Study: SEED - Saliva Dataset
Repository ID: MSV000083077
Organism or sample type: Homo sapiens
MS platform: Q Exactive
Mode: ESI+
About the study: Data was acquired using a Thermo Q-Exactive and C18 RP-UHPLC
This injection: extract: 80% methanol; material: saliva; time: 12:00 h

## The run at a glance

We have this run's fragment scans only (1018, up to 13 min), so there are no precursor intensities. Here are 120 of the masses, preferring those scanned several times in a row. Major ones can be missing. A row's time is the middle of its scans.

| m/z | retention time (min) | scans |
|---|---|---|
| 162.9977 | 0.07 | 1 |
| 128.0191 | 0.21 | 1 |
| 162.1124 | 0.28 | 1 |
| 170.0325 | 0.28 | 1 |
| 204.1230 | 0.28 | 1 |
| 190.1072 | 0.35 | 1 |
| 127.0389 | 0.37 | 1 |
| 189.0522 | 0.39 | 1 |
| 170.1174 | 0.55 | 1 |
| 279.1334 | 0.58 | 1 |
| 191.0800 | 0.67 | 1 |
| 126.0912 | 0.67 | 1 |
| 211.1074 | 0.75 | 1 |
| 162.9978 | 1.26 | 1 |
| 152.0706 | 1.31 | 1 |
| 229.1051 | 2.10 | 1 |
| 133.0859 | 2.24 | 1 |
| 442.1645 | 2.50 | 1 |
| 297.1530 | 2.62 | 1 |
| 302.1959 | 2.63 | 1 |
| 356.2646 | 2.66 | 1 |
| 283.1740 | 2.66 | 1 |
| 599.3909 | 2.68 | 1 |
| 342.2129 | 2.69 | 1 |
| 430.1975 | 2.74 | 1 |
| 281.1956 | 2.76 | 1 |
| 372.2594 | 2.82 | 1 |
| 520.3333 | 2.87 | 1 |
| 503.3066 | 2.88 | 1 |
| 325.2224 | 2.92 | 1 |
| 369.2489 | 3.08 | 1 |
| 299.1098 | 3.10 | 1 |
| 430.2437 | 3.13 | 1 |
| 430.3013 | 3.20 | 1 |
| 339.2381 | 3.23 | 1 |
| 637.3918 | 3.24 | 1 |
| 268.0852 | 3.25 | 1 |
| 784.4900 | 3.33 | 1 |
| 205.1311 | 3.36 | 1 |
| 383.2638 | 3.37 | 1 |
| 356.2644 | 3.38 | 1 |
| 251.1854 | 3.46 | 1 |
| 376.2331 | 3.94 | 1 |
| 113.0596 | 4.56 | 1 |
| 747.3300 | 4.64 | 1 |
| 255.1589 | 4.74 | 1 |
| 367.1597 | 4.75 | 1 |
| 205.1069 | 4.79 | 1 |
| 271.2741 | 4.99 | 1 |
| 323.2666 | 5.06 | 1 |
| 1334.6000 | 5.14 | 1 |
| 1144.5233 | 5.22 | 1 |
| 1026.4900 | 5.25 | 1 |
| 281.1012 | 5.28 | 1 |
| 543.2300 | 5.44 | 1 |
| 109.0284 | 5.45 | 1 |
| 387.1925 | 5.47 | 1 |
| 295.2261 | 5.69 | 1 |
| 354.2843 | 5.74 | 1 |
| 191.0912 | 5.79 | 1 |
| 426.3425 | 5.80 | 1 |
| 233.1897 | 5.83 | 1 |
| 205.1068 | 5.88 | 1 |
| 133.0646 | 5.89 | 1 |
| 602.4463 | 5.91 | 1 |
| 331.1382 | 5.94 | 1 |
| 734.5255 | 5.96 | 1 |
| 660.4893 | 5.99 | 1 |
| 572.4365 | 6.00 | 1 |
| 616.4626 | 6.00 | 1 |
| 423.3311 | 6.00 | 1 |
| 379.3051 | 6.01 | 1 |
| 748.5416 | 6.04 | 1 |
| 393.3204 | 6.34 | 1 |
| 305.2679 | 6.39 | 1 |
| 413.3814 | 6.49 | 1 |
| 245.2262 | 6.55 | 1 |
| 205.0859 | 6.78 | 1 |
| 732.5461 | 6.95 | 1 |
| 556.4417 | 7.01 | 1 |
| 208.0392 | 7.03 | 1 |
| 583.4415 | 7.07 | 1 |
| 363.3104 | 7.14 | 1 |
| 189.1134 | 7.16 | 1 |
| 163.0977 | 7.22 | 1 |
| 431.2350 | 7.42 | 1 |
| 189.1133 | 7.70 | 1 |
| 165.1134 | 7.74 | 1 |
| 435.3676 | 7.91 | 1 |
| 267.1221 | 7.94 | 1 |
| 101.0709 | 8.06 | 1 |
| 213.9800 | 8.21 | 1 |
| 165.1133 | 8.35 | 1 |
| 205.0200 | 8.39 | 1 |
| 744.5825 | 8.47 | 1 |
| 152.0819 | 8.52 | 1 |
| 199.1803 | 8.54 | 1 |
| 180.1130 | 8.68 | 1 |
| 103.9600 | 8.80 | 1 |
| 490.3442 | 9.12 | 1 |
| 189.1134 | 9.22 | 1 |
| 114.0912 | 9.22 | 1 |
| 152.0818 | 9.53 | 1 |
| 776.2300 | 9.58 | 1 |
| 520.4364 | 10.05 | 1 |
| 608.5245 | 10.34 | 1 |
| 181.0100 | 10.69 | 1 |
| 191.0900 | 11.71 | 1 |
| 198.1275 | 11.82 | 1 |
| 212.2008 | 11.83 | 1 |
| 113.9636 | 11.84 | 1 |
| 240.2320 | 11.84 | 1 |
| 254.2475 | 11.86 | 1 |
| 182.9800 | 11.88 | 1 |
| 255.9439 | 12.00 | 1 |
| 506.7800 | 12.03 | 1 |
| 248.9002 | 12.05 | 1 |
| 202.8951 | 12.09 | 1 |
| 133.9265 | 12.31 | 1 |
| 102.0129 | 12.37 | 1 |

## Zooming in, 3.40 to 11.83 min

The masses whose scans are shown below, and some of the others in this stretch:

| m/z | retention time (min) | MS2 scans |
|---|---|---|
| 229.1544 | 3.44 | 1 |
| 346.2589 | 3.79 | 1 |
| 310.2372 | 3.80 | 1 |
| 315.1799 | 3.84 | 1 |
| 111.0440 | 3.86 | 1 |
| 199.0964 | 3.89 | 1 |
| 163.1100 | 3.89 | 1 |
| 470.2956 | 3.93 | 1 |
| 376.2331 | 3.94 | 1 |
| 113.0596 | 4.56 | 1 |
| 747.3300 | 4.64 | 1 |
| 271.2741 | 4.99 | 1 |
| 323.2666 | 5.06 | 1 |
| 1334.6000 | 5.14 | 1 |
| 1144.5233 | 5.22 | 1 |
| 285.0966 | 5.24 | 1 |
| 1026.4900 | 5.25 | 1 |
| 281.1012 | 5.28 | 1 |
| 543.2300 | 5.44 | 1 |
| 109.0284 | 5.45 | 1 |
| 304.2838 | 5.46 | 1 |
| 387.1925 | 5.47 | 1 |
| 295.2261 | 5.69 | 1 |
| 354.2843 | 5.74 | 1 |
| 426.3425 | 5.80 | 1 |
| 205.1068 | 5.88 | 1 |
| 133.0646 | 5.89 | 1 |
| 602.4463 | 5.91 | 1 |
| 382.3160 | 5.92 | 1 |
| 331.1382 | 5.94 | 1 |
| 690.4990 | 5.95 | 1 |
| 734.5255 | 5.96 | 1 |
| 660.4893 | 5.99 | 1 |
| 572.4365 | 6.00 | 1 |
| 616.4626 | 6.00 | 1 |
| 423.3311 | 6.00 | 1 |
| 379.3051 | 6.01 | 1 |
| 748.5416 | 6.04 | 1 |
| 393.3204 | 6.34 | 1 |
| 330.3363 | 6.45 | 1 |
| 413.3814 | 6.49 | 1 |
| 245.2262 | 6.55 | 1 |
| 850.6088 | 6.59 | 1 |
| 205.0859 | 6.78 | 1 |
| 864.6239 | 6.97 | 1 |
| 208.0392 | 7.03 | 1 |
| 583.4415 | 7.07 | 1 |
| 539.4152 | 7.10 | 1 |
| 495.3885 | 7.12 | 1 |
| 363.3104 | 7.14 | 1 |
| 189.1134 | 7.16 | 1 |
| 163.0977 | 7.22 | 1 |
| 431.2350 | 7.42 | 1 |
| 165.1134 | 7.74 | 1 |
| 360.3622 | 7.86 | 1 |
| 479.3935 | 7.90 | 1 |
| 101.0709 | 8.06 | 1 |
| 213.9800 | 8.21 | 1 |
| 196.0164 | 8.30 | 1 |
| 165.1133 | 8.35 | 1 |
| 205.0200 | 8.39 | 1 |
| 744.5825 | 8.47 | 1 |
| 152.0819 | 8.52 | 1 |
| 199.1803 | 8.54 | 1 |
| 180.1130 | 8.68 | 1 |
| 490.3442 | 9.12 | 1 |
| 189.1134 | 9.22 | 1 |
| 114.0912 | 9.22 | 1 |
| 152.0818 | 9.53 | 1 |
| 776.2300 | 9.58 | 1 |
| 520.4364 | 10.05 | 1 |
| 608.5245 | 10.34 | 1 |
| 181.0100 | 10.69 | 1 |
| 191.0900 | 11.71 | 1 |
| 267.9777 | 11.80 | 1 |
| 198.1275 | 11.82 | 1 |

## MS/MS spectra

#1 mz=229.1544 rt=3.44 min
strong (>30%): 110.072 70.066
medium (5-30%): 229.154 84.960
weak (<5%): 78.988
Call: Ion formula probably C11H21N2O3+.
Ranked candidates for C11H20N2O3 [M+H]+:
Pro-ile, CCC(C)C(NC(=O)C1CCCN1)C(=O)O 0.14
none of these 0.86
Fragment ions:
70.066 C4H8N+
229.154 precursor

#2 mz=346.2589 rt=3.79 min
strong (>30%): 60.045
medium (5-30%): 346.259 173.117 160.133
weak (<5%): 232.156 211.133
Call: Ion formula probably C18H36NO5+. A better scan would help confirm this.
Fragment ions:
60.045 C2H6NO+
160.133 C8H18NO2+
173.117 C9H17O3+
346.259 precursor

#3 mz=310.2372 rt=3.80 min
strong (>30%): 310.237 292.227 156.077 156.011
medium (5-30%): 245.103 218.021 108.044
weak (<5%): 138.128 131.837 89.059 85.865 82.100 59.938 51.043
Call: The ion is C18H32NO3+. A better scan would help confirm this.

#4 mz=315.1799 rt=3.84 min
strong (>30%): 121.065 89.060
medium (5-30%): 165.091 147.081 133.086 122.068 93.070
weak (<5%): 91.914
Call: Likely 2-[2-[2-[2-(2-phenoxyethoxy)ethoxy]ethoxy]ethoxy]ethanol, OCCOCCOCCOCCOCCOc1ccccc1 (C16H26O6, [M+H]+). Likely class: Phenol ethers.
Ranked candidates for C16H26O6 [M+H]+:
2-[2-[2-[2-(2-phenoxyethoxy)ethoxy]ethoxy]ethoxy]ethanol, OCCOCCOCCOCCOCCOc1ccccc1 0.72
none of these 0.28
Fragment ions:
89.060 C4H9O2+
93.070 C7H9+
121.065 C8H9O+
133.086 C6H13O3+
147.081 C10H11O+
165.091 C10H13O2+

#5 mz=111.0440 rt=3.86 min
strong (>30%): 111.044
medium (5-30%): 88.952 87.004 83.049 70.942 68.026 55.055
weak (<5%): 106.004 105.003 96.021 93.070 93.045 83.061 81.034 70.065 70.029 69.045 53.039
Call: Mass differences fit CO to 83.049, CH2O to 81.034. Fragments with one fitting formula: 83.049 C5H7O+, 81.034 C5H5O+, 70.029 C3H4NO+, 69.045 C3H5N2+, 55.055 C4H7+, 53.039 C4H5+.

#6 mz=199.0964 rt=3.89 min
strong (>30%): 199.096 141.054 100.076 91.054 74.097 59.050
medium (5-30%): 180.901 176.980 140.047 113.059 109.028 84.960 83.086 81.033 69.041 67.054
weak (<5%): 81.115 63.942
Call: Likely formula C10H14O4 ([M+H]+, ion C10H15O4+).
Fragment ions:
59.050 C3H7O+
67.054 C5H7+
81.033 C5H5O+
83.086 C6H11+
91.054 C7H7+
109.028 C6H5O2+ (C4H10O2 lost)
113.059 C6H9O2+ (C4H6O2 lost)
141.054 C7H9O3+ (C3H6O lost)
199.096 precursor

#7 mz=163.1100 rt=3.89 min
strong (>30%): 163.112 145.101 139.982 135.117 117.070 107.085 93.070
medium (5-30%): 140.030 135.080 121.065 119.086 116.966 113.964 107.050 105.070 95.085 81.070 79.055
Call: Likely formula C11H14O ([M+H]+, ion C11H15O+).
Fragment ions:
79.055 C6H7+ (C5H8O lost)
81.070 C6H9+ (C5H6O lost)
93.070 C7H9+ (C4H6O lost)
95.085 C7H11+ (C4H4O lost)
105.070 C8H9+ (C3H6O lost)
107.050 C7H7O+ (C4H8 lost)
107.085 C8H11+ (C3H4O lost)
117.070 C9H9+ (C2H6O lost)
119.086 C9H11+ (C2H4O lost)
121.065 C8H9O+ (C3H6 lost)
135.080 C9H11O+ (C2H4 lost)
135.117 C10H15+ (CO lost)
145.101 C11H13+ (H2O lost)
163.112 precursor

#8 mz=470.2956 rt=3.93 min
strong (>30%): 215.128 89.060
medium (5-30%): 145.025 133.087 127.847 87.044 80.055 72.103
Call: Likely formula C21H40O10 ([M+NH4]+, ion C21H44NO10+). A better scan would help confirm this.
Ranked candidates for C21H40O10 [M+NH4]+:
O=C(O)CCCCCCCC(=O)OCCOCCOCCOCCOCCOCCO (in silico) 0.17
none of these 0.83
Fragment ions:
87.044 C4H7O2+
89.060 C4H9O2+
133.087 C6H13O3+
215.128 C11H19O4+

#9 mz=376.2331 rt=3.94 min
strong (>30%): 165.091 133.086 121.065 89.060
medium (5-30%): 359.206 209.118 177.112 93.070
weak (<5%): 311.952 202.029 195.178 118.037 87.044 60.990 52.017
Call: Likely OCCOCCOCCOCCOCCOCCOc1ccccc1 (C18H30O7, [M+NH4]+). Likely class: Phenol ethers.
Ranked candidates for C18H30O7 [M+NH4]+:
OCCOCCOCCOCCOCCOCCOc1ccccc1 0.78
none of these 0.22
Fragment ions:
87.044 C4H7O2+
89.060 C4H9O2+
93.070 C7H9+
121.065 C8H9O+
133.086 C6H13O3+
165.091 C10H13O2+
177.112 C8H17O4+
359.206 C18H31O7+ (NH3 lost)

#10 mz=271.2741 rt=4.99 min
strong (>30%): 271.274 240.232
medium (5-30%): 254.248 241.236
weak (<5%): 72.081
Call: Tentatively N-[3-(methylamino)propyl]dodecanamide, CCCCCCCCCCCC(=O)NCCCNC or a related isomer (C16H34N2O, [M+H]+).
Fragment ions:
240.232 C15H30NO+ (CH5N lost)
254.248 C16H32NO+ (NH3 lost)
271.274 precursor

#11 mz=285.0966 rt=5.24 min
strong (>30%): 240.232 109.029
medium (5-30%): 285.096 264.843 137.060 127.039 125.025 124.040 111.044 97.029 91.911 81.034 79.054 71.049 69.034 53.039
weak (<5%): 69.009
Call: Ion formula probably C13H17O7+. Another ion of the same compound would help confirm this.

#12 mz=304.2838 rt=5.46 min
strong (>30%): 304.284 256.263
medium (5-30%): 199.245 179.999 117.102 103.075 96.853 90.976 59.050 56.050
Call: Ion formula probably C17H38NO3+.
Fragment ions:
56.050 C3H6N+
59.050 C3H7O+
103.075 C5H11O2+
256.263 C16H34NO+ (CH4O2 lost)
304.284 precursor

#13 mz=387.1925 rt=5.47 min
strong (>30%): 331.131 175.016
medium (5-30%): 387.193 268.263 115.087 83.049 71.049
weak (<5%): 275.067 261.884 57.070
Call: Ion formula probably C19H32O6P+.
Ranked candidates for C19H31O6P [M+H]+:
CC(C)(C)c1ccc(OP2(=O)OCC(CO)(CO)CO2)c(C(C)(C)C)c1 (in silico) 0.18
none of these 0.82
Fragment ions:
57.070 C4H9+
71.049 C4H7O+
83.049 C5H7O+
175.016 C6H8O4P+
275.067 C11H16O6P+
331.131 C15H24O6P+ (C4H8 lost)
387.193 precursor

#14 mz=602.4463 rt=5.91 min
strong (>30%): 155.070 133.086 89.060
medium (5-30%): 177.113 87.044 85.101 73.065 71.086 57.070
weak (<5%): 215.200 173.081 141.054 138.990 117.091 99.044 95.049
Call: Fragments with one fitting formula: 155.070 C8H11O3+, 89.060 C4H9O2+, 87.044 C4H7O2+, 85.101 C6H13+, 73.065 C4H9O+, 71.086 C5H11+, 57.070 C4H9+. Commonly read as 89.060 (polyethylene glycol unit), though other structures fit.

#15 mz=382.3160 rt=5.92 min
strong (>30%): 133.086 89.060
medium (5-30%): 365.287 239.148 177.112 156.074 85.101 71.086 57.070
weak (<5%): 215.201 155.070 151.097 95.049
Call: Tentatively 3,6,9,12,15-Pentaoxatetracosan-1-ol, CCCCCCCCCOCCOCCOCCOCCOCCO or a related isomer (C19H40O6, [M+NH4]+). Likely class: Organooxygen compounds.
Ranked candidates for C19H40O6 [M+NH4]+:
3,6,9,12,15-Pentaoxatetracosan-1-ol, CCCCCCCCCOCCOCCOCCOCCOCCO 0.37
CCC(C)CCCCCOCCOCCOCCOCCOCCO 0.07
CCCCCCC(C)COCCOCCOCCOCCOCCO 0.07
CCCC(C)CCCCOCCOCCOCCOCCOCCO 0.05
CCCCCC(C)CCOCCOCCOCCOCCOCCO 0.05
none of these 0.39
Fragment ions:
57.070 C4H9+
71.086 C5H11+
85.101 C6H13+
89.060 C4H9O2+
133.086 C6H13O3+
155.070 C8H11O3+
177.112 C8H17O4+
239.148 C10H23O6+

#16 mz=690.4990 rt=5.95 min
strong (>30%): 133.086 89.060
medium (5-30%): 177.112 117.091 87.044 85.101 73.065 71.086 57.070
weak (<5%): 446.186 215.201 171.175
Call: [M+NH4]+ of C33H68O13; best candidate, uncertain: CCCCCCCCCOCCOCCOCCOCCOCCOCCOCCOCCOCCOCCOCCOCCO. Likely class: Organooxygen compounds.
Ranked candidates for C33H68O13 [M+NH4]+:
CCCCCCCCCOCCOCCOCCOCCOCCOCCOCCOCCOCCOCCOCCOCCO 0.53
none of these 0.47
Fragment ions:
57.070 C4H9+
71.086 C5H11+
73.065 C4H9O+
85.101 C6H13+
87.044 C4H7O2+
89.060 C4H9O2+
117.091 C6H13O2+
133.086 C6H13O3+
177.112 C8H17O4+

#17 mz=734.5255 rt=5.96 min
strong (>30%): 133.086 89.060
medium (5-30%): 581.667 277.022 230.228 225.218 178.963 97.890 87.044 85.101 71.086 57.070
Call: Tentatively CCCCCCCCCOCCOCCOCCOCCOCCOCCOCCOCCOCCOCCOCCOCCOCCO or a related isomer (C35H72O14, [M+NH4]+). Likely class: Organooxygen compounds.
Ranked candidates for C35H72O14 [M+NH4]+:
CCCCCCCCCOCCOCCOCCOCCOCCOCCOCCOCCOCCOCCOCCOCCOCCO 0.40
none of these 0.60
Fragment ions:
57.070 C4H9+
71.086 C5H11+
85.101 C6H13+
87.044 C4H7O2+
89.060 C4H9O2+
133.086 C6H13O3+

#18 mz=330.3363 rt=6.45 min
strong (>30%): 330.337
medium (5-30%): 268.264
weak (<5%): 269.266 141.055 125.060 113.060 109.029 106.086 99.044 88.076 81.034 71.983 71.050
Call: The ion is C20H44NO2+.

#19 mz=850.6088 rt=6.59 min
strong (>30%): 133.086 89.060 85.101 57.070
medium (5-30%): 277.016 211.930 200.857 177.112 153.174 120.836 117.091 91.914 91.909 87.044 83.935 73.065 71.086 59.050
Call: Tentatively CCCCCCCCCCCOCCOCCOCCOCCOCCOCCOCCOCCOCCOCCOCCOCCOCCOCCOCCO or a related isomer (C41H84O16, [M+NH4]+). Likely class: Organooxygen compounds.
Ranked candidates for C41H84O16 [M+NH4]+:
CCCCCCCCCCCOCCOCCOCCOCCOCCOCCOCCOCCOCCOCCOCCOCCOCCOCCOCCO 0.40
none of these 0.60
Fragment ions:
57.070 C4H9+
59.050 C3H7O+
71.086 C5H11+
73.065 C4H9O+
85.101 C6H13+
87.044 C4H7O2+
89.060 C4H9O2+
117.091 C6H13O2+
133.086 C6H13O3+
177.112 C8H17O4+

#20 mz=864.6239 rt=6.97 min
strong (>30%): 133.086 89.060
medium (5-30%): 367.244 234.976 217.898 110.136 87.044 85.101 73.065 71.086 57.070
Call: Likely formula C42H86O16 ([M+NH4]+, ion C42H90NO16+). Likely class: Organooxygen compounds.
Fragment ions:
57.070 C4H9+
71.086 C5H11+
73.065 C4H9O+
85.101 C6H13+
87.044 C4H7O2+
89.060 C4H9O2+
133.086 C6H13O3+
367.244 C28H31+

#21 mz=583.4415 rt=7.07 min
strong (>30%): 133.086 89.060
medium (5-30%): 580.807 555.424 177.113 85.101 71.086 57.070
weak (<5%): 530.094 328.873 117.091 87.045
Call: Likely Polidocanol, CCCCCCCCCCCCOCCOCCOCCOCCOCCOCCOCCOCCOCCO or a close isomer (C30H62O10, [M+H]+). Likely class: Organooxygen compounds.
Fragment ions:
57.070 C4H9+
71.086 C5H11+
85.101 C6H13+
87.045 C4H7O2+
89.060 C4H9O2+
117.091 C6H13O2+
133.086 C6H13O3+
177.113 C8H17O4+

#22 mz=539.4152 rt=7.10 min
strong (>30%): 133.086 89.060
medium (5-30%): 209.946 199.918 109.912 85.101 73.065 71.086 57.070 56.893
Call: Likely Octaethylene glycol monododecyl ether, CCCCCCCCCCCCOCCOCCOCCOCCOCCOCCOCCOCCO or a close isomer (C28H58O9, [M+H]+). Likely class: Organooxygen compounds.
Fragment ions:
57.070 C4H9+
71.086 C5H11+
73.065 C4H9O+
85.101 C6H13+
89.060 C4H9O2+
133.086 C6H13O3+

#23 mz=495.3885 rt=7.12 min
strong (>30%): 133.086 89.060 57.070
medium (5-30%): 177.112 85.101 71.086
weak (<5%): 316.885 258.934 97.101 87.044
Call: Tentatively Dodecylheptaglycol, CCCCCCCCCCCCOCCOCCOCCOCCOCCOCCOCCO or a related isomer (C26H54O8, [M+H]+). Likely class: Organooxygen compounds.
Fragment ions:
57.070 C4H9+
71.086 C5H11+
85.101 C6H13+
89.060 C4H9O2+
97.101 C7H13+
133.086 C6H13O3+
177.112 C8H17O4+

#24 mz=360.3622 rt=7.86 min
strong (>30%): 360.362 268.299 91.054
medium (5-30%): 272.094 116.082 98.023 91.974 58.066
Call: Tentatively Cetalkonium, CCCCCCCCCCCCCCCC[N+](C)(C)Cc1ccccc1 or a related isomer (C25H46N, [M]+). Likely class: Benzene and substituted derivatives.
Fragment ions:
58.066 C3H8N+
91.054 C7H7+
268.299 C18H38N+ (C7H8 lost)
360.362 precursor

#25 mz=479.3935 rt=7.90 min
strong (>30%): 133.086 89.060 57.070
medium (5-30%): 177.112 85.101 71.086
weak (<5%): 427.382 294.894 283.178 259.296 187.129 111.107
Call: Tentatively 3,6,9,12,15,18-Hexaoxadotriacontan-1-ol, CCCCCCCCCCCCCCOCCOCCOCCOCCOCCOCCO or a related isomer (C26H54O7, [M+H]+). Likely class: Organooxygen compounds.
Fragment ions:
57.070 C4H9+
71.086 C5H11+
85.101 C6H13+

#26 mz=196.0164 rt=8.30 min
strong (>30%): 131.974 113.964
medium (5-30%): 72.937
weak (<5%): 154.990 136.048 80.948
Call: Likely inorganic or metal-containing ion.

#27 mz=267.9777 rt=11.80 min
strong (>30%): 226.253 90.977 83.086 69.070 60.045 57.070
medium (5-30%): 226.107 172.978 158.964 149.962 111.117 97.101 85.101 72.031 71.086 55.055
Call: Fragments with one fitting formula: 60.045 C2H6NO+, 57.070 C4H9+, 55.055 C4H7+.

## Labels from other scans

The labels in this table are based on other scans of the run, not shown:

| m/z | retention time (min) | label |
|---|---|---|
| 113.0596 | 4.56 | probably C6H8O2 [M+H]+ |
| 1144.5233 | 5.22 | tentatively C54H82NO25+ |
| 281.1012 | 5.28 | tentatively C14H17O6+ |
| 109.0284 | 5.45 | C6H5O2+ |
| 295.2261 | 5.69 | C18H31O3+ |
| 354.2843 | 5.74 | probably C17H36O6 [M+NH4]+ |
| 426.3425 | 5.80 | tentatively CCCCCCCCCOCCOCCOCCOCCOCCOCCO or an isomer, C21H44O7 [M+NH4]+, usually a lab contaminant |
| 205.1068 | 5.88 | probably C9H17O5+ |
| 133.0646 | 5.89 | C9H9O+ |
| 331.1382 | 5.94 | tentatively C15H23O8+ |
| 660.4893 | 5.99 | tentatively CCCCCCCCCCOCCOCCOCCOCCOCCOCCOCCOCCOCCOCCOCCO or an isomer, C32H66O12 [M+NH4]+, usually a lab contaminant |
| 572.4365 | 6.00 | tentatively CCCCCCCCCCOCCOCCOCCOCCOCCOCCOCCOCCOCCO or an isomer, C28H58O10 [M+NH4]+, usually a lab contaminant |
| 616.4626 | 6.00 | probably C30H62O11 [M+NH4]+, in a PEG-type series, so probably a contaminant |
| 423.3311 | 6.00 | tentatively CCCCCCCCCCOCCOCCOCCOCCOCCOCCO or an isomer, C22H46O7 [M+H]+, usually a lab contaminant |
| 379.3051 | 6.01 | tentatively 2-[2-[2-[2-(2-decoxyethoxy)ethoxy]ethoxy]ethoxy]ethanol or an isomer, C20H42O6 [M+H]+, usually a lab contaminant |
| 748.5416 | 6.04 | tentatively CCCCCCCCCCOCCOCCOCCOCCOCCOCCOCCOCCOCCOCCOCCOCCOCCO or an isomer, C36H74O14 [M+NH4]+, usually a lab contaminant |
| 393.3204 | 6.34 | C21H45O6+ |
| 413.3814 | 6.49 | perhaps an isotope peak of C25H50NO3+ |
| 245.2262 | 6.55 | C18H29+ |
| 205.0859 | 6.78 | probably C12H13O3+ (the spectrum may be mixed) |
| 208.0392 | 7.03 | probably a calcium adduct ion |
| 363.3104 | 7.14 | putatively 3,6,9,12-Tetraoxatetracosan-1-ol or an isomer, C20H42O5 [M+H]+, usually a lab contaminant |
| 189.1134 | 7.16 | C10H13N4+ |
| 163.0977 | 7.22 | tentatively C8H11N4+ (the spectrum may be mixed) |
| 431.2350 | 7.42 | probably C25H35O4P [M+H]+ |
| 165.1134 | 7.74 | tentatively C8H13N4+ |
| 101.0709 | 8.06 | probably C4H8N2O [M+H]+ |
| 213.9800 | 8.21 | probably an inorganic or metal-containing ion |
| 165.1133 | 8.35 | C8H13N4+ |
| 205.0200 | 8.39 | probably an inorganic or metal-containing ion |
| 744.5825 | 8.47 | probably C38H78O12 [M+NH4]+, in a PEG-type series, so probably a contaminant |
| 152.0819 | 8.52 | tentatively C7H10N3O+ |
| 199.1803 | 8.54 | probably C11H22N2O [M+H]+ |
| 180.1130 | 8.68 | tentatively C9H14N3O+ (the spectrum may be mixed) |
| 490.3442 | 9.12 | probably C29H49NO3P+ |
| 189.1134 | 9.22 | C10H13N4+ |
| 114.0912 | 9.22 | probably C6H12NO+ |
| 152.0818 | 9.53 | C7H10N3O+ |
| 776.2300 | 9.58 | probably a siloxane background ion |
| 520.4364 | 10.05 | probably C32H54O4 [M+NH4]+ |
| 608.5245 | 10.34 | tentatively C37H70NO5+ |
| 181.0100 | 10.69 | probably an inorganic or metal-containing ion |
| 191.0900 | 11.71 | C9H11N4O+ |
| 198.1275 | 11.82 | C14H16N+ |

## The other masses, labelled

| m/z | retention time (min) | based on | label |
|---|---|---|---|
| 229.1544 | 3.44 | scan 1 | tentatively C11H21N2O3+ |
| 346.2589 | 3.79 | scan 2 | tentatively C18H36NO5+ |
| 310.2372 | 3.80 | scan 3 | probably C18H32NO3+ |
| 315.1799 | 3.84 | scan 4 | likely 2-[2-[2-[2-(2-phenoxyethoxy)ethoxy]ethoxy]ethoxy]ethanol, C16H26O6 [M+H]+, usually a lab contaminant |
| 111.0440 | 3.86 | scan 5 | no label |
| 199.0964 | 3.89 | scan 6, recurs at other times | probably C10H14O4 [M+H]+ (perhaps background, or a peak's tail) |
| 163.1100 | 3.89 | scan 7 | probably C11H14O [M+H]+ |
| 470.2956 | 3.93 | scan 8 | probably C21H40O10 [M+NH4]+ |
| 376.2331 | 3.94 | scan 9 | likely OCCOCCOCCOCCOCCOCCOc1ccccc1, C18H30O7 [M+NH4]+, usually a lab contaminant |
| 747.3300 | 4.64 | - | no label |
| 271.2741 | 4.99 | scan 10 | tentatively N-[3-(methylamino)propyl]dodecanamide or an isomer, C16H34N2O [M+H]+, usually a lab contaminant |
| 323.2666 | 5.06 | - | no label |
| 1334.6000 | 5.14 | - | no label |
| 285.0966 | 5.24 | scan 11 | tentatively C13H17O7+ |
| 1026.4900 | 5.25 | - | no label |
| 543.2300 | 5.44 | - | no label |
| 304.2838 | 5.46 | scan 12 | tentatively C17H38NO3+ |
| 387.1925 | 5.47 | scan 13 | tentatively C19H32O6P+ |
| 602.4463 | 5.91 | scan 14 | no label |
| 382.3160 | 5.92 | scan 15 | tentatively 3,6,9,12,15-Pentaoxatetracosan-1-ol or an isomer, C19H40O6 [M+NH4]+, usually a lab contaminant |
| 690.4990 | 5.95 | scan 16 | tentatively CCCCCCCCCOCCOCCOCCOCCOCCOCCOCCOCCOCCOCCOCCOCCO, C33H68O13 [M+NH4]+, usually a lab contaminant |
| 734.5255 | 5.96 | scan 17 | tentatively CCCCCCCCCOCCOCCOCCOCCOCCOCCOCCOCCOCCOCCOCCOCCOCCO or an isomer, C35H72O14 [M+NH4]+, usually a lab contaminant |
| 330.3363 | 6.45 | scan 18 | probably C20H44NO2+ |
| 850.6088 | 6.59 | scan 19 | tentatively CCCCCCCCCCCOCCOCCOCCOCCOCCOCCOCCOCCOCCOCCOCCOCCOCCOCCOCCO or an isomer, C41H84O16 [M+NH4]+, usually a lab contaminant |
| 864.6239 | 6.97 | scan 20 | probably C42H86O16 [M+NH4]+ |
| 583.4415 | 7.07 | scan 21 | likely Polidocanol or an isomer, C30H62O10 [M+H]+, usually a lab contaminant |
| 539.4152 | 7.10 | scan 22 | likely Octaethylene glycol monododecyl ether or an isomer, C28H58O9 [M+H]+, usually a lab contaminant |
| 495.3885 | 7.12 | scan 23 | tentatively Dodecylheptaglycol or an isomer, C26H54O8 [M+H]+, usually a lab contaminant |
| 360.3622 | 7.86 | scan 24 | tentatively Cetalkonium or an isomer, C25H46N [M]+, usually a lab contaminant |
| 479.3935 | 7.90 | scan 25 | tentatively 3,6,9,12,15,18-Hexaoxadotriacontan-1-ol or an isomer, C26H54O7 [M+H]+, usually a lab contaminant |
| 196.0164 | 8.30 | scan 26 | probably an inorganic or metal-containing ion |
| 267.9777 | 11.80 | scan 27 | no label |